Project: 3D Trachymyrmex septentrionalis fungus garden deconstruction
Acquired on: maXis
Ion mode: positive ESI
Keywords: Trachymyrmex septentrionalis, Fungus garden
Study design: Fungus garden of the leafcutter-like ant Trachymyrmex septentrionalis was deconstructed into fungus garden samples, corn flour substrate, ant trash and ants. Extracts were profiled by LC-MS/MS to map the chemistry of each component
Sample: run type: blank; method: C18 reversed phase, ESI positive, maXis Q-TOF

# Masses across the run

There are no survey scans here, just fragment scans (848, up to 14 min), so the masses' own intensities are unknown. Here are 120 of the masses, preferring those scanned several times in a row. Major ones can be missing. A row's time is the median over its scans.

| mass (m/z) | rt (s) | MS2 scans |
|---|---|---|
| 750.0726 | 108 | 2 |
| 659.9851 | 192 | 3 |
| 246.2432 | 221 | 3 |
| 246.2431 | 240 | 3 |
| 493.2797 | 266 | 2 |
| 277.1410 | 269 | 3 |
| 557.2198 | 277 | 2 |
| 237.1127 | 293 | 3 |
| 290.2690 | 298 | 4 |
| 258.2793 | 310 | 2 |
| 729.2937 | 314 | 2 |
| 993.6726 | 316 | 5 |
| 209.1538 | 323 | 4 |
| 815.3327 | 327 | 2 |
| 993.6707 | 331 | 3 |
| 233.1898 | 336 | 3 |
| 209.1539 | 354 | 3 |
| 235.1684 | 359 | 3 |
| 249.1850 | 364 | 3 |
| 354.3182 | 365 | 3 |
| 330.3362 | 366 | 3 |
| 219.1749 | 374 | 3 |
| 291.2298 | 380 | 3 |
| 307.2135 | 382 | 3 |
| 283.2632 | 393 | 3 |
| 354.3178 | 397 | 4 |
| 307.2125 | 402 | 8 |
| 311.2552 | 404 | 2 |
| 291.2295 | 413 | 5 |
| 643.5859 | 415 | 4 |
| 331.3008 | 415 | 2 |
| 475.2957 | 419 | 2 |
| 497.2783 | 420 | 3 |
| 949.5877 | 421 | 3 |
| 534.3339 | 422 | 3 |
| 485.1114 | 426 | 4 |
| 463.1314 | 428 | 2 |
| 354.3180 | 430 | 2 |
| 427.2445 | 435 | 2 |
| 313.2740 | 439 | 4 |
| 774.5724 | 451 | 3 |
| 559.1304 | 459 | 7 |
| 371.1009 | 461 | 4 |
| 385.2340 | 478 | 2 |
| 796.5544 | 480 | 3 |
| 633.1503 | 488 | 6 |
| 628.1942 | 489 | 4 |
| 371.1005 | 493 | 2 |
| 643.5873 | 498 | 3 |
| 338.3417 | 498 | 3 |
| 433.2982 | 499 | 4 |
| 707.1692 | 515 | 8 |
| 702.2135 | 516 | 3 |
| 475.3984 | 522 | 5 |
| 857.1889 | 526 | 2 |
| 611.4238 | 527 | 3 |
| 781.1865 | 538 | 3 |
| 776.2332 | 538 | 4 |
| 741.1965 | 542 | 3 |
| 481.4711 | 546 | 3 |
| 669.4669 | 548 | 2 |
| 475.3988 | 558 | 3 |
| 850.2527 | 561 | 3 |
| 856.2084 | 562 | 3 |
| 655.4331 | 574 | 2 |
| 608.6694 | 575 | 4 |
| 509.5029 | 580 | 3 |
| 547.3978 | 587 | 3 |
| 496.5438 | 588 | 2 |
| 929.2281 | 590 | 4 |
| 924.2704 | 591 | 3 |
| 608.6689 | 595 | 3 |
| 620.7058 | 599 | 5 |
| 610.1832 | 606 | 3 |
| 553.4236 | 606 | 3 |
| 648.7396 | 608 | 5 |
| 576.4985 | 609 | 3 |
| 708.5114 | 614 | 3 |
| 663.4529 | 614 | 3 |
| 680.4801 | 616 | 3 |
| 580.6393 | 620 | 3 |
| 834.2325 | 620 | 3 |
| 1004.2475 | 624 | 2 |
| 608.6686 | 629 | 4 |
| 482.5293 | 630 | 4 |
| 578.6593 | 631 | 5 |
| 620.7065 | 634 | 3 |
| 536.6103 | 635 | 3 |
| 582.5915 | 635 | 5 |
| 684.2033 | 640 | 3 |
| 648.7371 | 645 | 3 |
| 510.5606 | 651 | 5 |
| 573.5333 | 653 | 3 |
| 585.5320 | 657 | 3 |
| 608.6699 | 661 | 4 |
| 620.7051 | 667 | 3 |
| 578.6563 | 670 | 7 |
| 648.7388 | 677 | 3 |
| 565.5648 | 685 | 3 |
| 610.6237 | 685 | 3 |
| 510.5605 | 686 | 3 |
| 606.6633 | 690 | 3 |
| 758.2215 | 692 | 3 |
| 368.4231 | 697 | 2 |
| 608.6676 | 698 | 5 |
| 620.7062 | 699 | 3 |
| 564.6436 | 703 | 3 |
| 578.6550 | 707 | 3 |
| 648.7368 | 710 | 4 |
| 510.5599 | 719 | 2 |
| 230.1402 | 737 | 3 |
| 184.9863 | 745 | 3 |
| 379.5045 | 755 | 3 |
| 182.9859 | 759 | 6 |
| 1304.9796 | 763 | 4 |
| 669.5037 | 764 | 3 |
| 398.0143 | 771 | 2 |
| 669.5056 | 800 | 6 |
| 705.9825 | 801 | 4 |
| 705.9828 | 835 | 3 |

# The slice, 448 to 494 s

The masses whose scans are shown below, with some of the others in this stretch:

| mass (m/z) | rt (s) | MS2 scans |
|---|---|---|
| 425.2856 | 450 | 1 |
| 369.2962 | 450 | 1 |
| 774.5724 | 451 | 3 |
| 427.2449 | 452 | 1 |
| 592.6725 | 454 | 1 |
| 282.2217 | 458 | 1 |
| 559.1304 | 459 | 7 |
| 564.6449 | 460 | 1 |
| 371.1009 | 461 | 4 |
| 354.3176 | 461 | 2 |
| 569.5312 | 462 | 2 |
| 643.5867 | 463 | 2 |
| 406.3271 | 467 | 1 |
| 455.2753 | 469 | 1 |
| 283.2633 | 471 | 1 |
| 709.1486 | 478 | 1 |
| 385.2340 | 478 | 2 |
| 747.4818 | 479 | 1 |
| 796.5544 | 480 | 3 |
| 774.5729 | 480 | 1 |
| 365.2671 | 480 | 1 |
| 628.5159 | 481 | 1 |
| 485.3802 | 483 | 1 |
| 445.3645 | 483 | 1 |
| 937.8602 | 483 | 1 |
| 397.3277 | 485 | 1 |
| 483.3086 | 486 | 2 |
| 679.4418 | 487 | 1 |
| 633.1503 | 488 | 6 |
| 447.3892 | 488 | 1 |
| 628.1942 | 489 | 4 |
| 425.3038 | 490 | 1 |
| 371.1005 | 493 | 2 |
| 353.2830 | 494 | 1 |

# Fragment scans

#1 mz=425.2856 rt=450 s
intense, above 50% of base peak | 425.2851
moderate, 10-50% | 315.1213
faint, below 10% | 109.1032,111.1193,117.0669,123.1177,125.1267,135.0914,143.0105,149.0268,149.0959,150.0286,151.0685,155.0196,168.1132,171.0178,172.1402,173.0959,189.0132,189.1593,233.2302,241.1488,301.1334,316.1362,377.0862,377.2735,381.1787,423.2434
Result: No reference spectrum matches. No formula scored well. By mass alone: 168.1132 C8H14N3O+, 123.1177 C9H15+.

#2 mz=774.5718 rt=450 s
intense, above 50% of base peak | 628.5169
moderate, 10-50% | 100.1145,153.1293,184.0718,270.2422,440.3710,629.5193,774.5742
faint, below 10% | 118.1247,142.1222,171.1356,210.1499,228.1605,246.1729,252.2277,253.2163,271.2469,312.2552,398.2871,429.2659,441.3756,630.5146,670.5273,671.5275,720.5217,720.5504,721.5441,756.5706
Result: [M+H]+ of C42H79NO11; a weak lead is Rhizoleucinoside, CCCCCCCC(CC(=O)NC(CO)CC(C)C)OC(=O)CC(CCCCCCC)OC(=O)CC(CCCCCCC)OC1OC(C)C(O)C(O)C1O or something close to it.
Peaks: 142.1222 C8H16NO+; 210.1499 C12H20NO2+; 228.1605 C12H22NO3+; 253.2163 C16H29O2+; 270.2422 C16H32NO2+; 312.2552 C18H34NO3+; 398.2871 C29H36N+; 628.5169 C36H70NO7+; 630.5146 C39H68NO5+; 670.5273 C38H72NO8+; 721.5441 C39H77O11+ (loss of C3H3N); 774.5742 C42H80NO11+ precursor

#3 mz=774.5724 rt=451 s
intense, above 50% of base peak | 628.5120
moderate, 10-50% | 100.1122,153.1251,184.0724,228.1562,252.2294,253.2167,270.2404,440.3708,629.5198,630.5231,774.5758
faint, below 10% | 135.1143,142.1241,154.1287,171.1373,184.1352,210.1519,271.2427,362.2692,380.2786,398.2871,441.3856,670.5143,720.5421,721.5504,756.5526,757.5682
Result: [M+H]+ of C42H79NO11; a weak lead is Rhizoleucinoside, CCCCCCCC(CC(=O)NC(CO)CC(C)C)OC(=O)CC(CCCCCCC)OC(=O)CC(CCCCCCC)OC1OC(C)C(O)C(O)C1O or something close to it. Class: Fatty Acyls.
Peaks: 100.1122 C6H14N+; 142.1241 C8H16NO+; 253.2167 C16H29O2+; 362.2692 C22H36NO3+; 398.2871 C29H36N+; 628.5120 C40H68O5+•; 629.5198 C40H69O5+; 670.5143 C34H72NO11+; 720.5421 C42H74NO8+ (loss of 3 H2O); 721.5504 C39H77O11+ (loss of C3H3N); 774.5758 C42H80NO11+ precursor

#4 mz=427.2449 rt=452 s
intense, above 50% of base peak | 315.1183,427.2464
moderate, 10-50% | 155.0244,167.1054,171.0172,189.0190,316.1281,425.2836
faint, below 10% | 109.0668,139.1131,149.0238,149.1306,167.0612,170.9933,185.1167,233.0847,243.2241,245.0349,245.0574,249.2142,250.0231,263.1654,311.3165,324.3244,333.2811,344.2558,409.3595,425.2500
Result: Tentative composition C24H36NaO5+.

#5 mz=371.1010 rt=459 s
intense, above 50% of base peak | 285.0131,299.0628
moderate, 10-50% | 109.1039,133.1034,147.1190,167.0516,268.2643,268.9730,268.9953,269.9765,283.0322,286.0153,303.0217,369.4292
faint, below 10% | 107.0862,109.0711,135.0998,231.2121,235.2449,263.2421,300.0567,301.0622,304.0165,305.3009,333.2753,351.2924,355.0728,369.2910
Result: Reads as siloxane background ion. This scan alone may not settle the call.

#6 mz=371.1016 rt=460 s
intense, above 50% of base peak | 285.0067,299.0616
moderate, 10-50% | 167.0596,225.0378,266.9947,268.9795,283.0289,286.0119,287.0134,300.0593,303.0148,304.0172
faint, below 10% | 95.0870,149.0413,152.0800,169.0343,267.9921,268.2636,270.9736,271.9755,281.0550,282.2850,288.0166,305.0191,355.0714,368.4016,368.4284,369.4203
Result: Reads as siloxane background ion.

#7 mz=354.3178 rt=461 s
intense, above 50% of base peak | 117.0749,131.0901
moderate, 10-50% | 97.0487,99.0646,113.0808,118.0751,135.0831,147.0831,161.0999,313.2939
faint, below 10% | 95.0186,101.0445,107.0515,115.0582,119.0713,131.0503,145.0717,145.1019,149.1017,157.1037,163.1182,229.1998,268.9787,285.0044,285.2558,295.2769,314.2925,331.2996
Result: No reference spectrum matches. No formula scored well. By mass alone: 145.1019 C11H13+, 119.0713 C5H11O3+.

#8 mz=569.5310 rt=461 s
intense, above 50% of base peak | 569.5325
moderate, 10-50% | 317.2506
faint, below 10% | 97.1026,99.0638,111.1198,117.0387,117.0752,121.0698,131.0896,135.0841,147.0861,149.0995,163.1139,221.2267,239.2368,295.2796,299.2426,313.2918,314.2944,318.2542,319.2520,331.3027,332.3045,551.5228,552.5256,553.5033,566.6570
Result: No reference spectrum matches. Ranked ion formulas (unconfirmed): C39H69O2+, score 0.84. If right, neutral C39H68O2, [M+H]+. Assuming C39H69O2+: fragments: 553.5033 C38H65O2+, 551.5228 C39H67O+, 331.3027 C23H39O+, 317.2506 C21H33O2+, 313.2918 C23H37+, 239.2368 C16H31O+, 221.2267 C16H29+, 97.1026 C7H13+. Mass differences fit H2O to 551.5228.

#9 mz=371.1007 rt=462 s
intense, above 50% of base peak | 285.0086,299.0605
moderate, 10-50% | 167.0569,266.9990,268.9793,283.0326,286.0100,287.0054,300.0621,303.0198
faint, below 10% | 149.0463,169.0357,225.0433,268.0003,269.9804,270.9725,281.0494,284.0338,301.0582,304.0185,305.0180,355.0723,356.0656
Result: Reads as siloxane background ion.

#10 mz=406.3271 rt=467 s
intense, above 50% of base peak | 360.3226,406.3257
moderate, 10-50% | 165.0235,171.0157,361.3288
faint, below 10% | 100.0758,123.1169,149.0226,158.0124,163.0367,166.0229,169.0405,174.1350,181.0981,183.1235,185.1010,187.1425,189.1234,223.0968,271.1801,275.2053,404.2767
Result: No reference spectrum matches. Ranked ion formulas (unconfirmed): C20H44N3O5+, score 0.13. Mass differences fit CH2O2 to 360.3226. By mass alone: 174.1350 C6H16N5O+, 123.1169 C9H15+.

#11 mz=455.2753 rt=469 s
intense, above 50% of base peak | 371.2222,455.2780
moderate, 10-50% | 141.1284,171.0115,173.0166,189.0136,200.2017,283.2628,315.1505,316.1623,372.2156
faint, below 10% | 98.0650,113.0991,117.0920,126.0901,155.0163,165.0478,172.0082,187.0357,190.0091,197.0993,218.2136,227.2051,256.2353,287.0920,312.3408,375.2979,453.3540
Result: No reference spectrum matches. No formula scored well. By mass alone: 141.1284 C9H17O+, 117.0920 C6H13O2+.

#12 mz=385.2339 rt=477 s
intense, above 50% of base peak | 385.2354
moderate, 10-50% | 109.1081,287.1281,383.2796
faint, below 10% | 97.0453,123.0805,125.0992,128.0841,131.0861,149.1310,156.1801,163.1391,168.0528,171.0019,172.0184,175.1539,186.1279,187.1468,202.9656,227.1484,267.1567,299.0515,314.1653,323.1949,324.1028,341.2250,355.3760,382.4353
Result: [M+Na]+ of C22H34O4; a weak lead is Diheptyl phthalate, CCCCCCCOC(=O)c1ccccc1C(=O)OCCCCCCC or something close to it.

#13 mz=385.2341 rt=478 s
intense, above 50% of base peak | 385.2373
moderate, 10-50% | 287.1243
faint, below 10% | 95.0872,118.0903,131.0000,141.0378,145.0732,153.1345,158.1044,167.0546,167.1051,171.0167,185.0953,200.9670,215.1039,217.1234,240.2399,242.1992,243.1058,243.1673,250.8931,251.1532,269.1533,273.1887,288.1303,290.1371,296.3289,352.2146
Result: Tentative composition C22H34NaO4+.

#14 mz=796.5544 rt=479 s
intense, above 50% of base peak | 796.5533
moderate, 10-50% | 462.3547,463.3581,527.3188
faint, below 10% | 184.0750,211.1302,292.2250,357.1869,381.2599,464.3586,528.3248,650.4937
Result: [M+Na]+ of C42H79NO11; a weak lead is Rhizoleucinoside, CCCCCCCC(CC(=O)NC(CO)CC(C)C)OC(=O)CC(CCCCCCC)OC(=O)CC(CCCCCCC)OC1OC(C)C(O)C(O)C1O or something close to it.
Peaks: 211.1302 C10H20NaO3+; 292.2250 C16H31NNaO2+; 357.1869 C25H25O2+; 462.3547 C26H49NNaO4+; 527.3188 C26H48NaO9+; 796.5533 C42H79NNaO11+ precursor

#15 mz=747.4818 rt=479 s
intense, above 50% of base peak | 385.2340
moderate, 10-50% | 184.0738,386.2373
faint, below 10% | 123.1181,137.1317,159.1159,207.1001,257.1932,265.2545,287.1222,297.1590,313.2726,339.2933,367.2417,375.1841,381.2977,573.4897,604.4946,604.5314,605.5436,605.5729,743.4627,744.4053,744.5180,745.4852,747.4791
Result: Comes out with scan 12, and together they fit one molecule, C22H34O4, as [M+Na]+ there and [2M+Na]+ here. The ion is then C44H68NaO8+.
Peaks: 385.2340 C22H34NaO4+; 747.4791 C44H68NaO8+ precursor

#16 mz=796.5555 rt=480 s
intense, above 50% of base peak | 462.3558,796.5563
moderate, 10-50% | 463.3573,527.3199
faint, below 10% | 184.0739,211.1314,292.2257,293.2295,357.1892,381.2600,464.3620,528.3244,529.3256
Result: [M+Na]+ of C42H79NO11; a weak lead is Rhizoleucinoside, CCCCCCCC(CC(=O)NC(CO)CC(C)C)OC(=O)CC(CCCCCCC)OC(=O)CC(CCCCCCC)OC1OC(C)C(O)C(O)C1O or something close to it.
Peaks: 211.1314 C10H20NaO3+; 292.2257 C16H31NNaO2+; 357.1892 C16H30NaO7+; 462.3558 C26H49NNaO4+; 796.5563 C42H79NNaO11+ precursor

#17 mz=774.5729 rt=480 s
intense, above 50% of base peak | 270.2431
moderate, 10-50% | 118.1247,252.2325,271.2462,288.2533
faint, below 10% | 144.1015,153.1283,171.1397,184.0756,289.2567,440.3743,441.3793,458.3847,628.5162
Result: Comes out with scan 14, and the two masses fit one molecule, C42H79NO11, as [M+Na]+ there and [M+H]+ here. [M+H]+ of C42H79NO11; a weak lead is Rhizoleucinoside, CCCCCCCC(CC(=O)NC(CO)CC(C)C)OC(=O)CC(CCCCCCC)OC(=O)CC(CCCCCCC)OC1OC(C)C(O)C(O)C1O or something close to it.
Peaks: 153.1283 C10H17O+; 171.1397 C10H19O2+; 184.0756 C12H10NO+; 252.2325 C16H30NO+; 270.2431 C16H32NO2+; 288.2533 C16H34NO3+; 440.3743 C26H50NO4+; 458.3847 C26H52NO5+; 628.5162 C36H70NO7+

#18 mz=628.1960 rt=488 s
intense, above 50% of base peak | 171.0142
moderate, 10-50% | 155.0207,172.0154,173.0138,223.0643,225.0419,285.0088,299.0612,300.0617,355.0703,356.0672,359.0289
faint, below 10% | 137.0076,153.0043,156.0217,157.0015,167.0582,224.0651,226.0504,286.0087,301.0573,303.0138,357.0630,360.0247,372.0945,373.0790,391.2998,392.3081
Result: Reads as siloxane background ion.

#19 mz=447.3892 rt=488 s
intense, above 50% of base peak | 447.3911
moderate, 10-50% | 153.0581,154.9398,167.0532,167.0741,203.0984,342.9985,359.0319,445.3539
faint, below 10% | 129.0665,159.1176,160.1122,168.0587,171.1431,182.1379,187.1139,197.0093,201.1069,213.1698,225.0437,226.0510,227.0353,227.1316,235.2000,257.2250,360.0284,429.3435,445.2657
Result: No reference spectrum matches. No formula scored well. By mass alone: 160.1122 C11H14N+, 159.1176 C12H15+.

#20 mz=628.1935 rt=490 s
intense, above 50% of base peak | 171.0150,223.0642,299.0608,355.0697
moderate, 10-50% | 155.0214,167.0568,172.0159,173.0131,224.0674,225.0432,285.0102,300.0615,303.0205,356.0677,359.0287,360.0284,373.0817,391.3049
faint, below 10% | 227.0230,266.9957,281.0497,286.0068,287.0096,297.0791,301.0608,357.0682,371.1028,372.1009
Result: Reads as siloxane background ion.

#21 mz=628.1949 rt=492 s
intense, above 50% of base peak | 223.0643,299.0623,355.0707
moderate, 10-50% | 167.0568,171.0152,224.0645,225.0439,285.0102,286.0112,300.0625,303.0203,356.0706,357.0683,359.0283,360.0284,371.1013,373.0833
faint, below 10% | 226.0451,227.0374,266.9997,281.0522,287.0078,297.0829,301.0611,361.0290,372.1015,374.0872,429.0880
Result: Reads as siloxane background ion.

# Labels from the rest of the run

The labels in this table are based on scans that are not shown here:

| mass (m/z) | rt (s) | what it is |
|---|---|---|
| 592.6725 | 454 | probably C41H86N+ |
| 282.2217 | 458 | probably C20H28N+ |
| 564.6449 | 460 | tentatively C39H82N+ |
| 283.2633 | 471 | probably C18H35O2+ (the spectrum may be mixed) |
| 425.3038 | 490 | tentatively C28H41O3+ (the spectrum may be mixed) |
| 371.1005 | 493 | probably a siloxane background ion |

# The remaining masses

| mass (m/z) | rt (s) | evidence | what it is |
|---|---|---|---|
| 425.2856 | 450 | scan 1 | no label |
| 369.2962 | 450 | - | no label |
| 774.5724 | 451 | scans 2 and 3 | tentatively Rhizoleucinoside or an isomer, C42H79NO11 [M+H]+ |
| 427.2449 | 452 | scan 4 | tentatively C24H36NaO5+ |
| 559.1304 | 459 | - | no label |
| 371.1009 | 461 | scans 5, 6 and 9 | probably a siloxane background ion |
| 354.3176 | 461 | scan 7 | no label |
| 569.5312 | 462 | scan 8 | no label |
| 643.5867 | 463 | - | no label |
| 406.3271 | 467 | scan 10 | no label |
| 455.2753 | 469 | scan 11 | no label |
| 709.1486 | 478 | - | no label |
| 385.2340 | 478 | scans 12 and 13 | tentatively Diheptyl phthalate or an isomer, C22H34O4 [M+Na]+, usually a lab contaminant |
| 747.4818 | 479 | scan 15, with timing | probably [2M+Na]+ of the molecule that gives 385.2340 (tentatively Diheptyl phthalate or an isomer), usually a lab contaminant |
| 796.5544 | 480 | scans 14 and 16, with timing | probably [M+Na]+ of the molecule that gives 774.5729 (tentatively Rhizoleucinoside or an isomer) |
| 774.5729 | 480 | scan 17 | tentatively Rhizoleucinoside or an isomer, C42H79NO11 [M+H]+ |
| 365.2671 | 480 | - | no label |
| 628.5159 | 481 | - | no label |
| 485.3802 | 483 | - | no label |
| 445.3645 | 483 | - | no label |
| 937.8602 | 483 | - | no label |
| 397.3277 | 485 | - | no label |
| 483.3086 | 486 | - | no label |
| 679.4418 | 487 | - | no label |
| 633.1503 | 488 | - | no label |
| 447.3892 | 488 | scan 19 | no label |
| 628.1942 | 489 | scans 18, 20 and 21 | probably a siloxane background ion |
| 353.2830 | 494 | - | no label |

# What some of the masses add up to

- At 478 s, 2 masses probably come from one molecule, tentatively Diheptyl phthalate or an isomer (C22H34O4), usually a lab contaminant: 385.2340 [M+Na]+ and 747.4818 [2M+Na]+.
- At 480 s, 2 masses probably come from one molecule, tentatively Rhizoleucinoside or an isomer (C42H79NO11): 774.5729 [M+H]+ and 796.5544 [M+Na]+.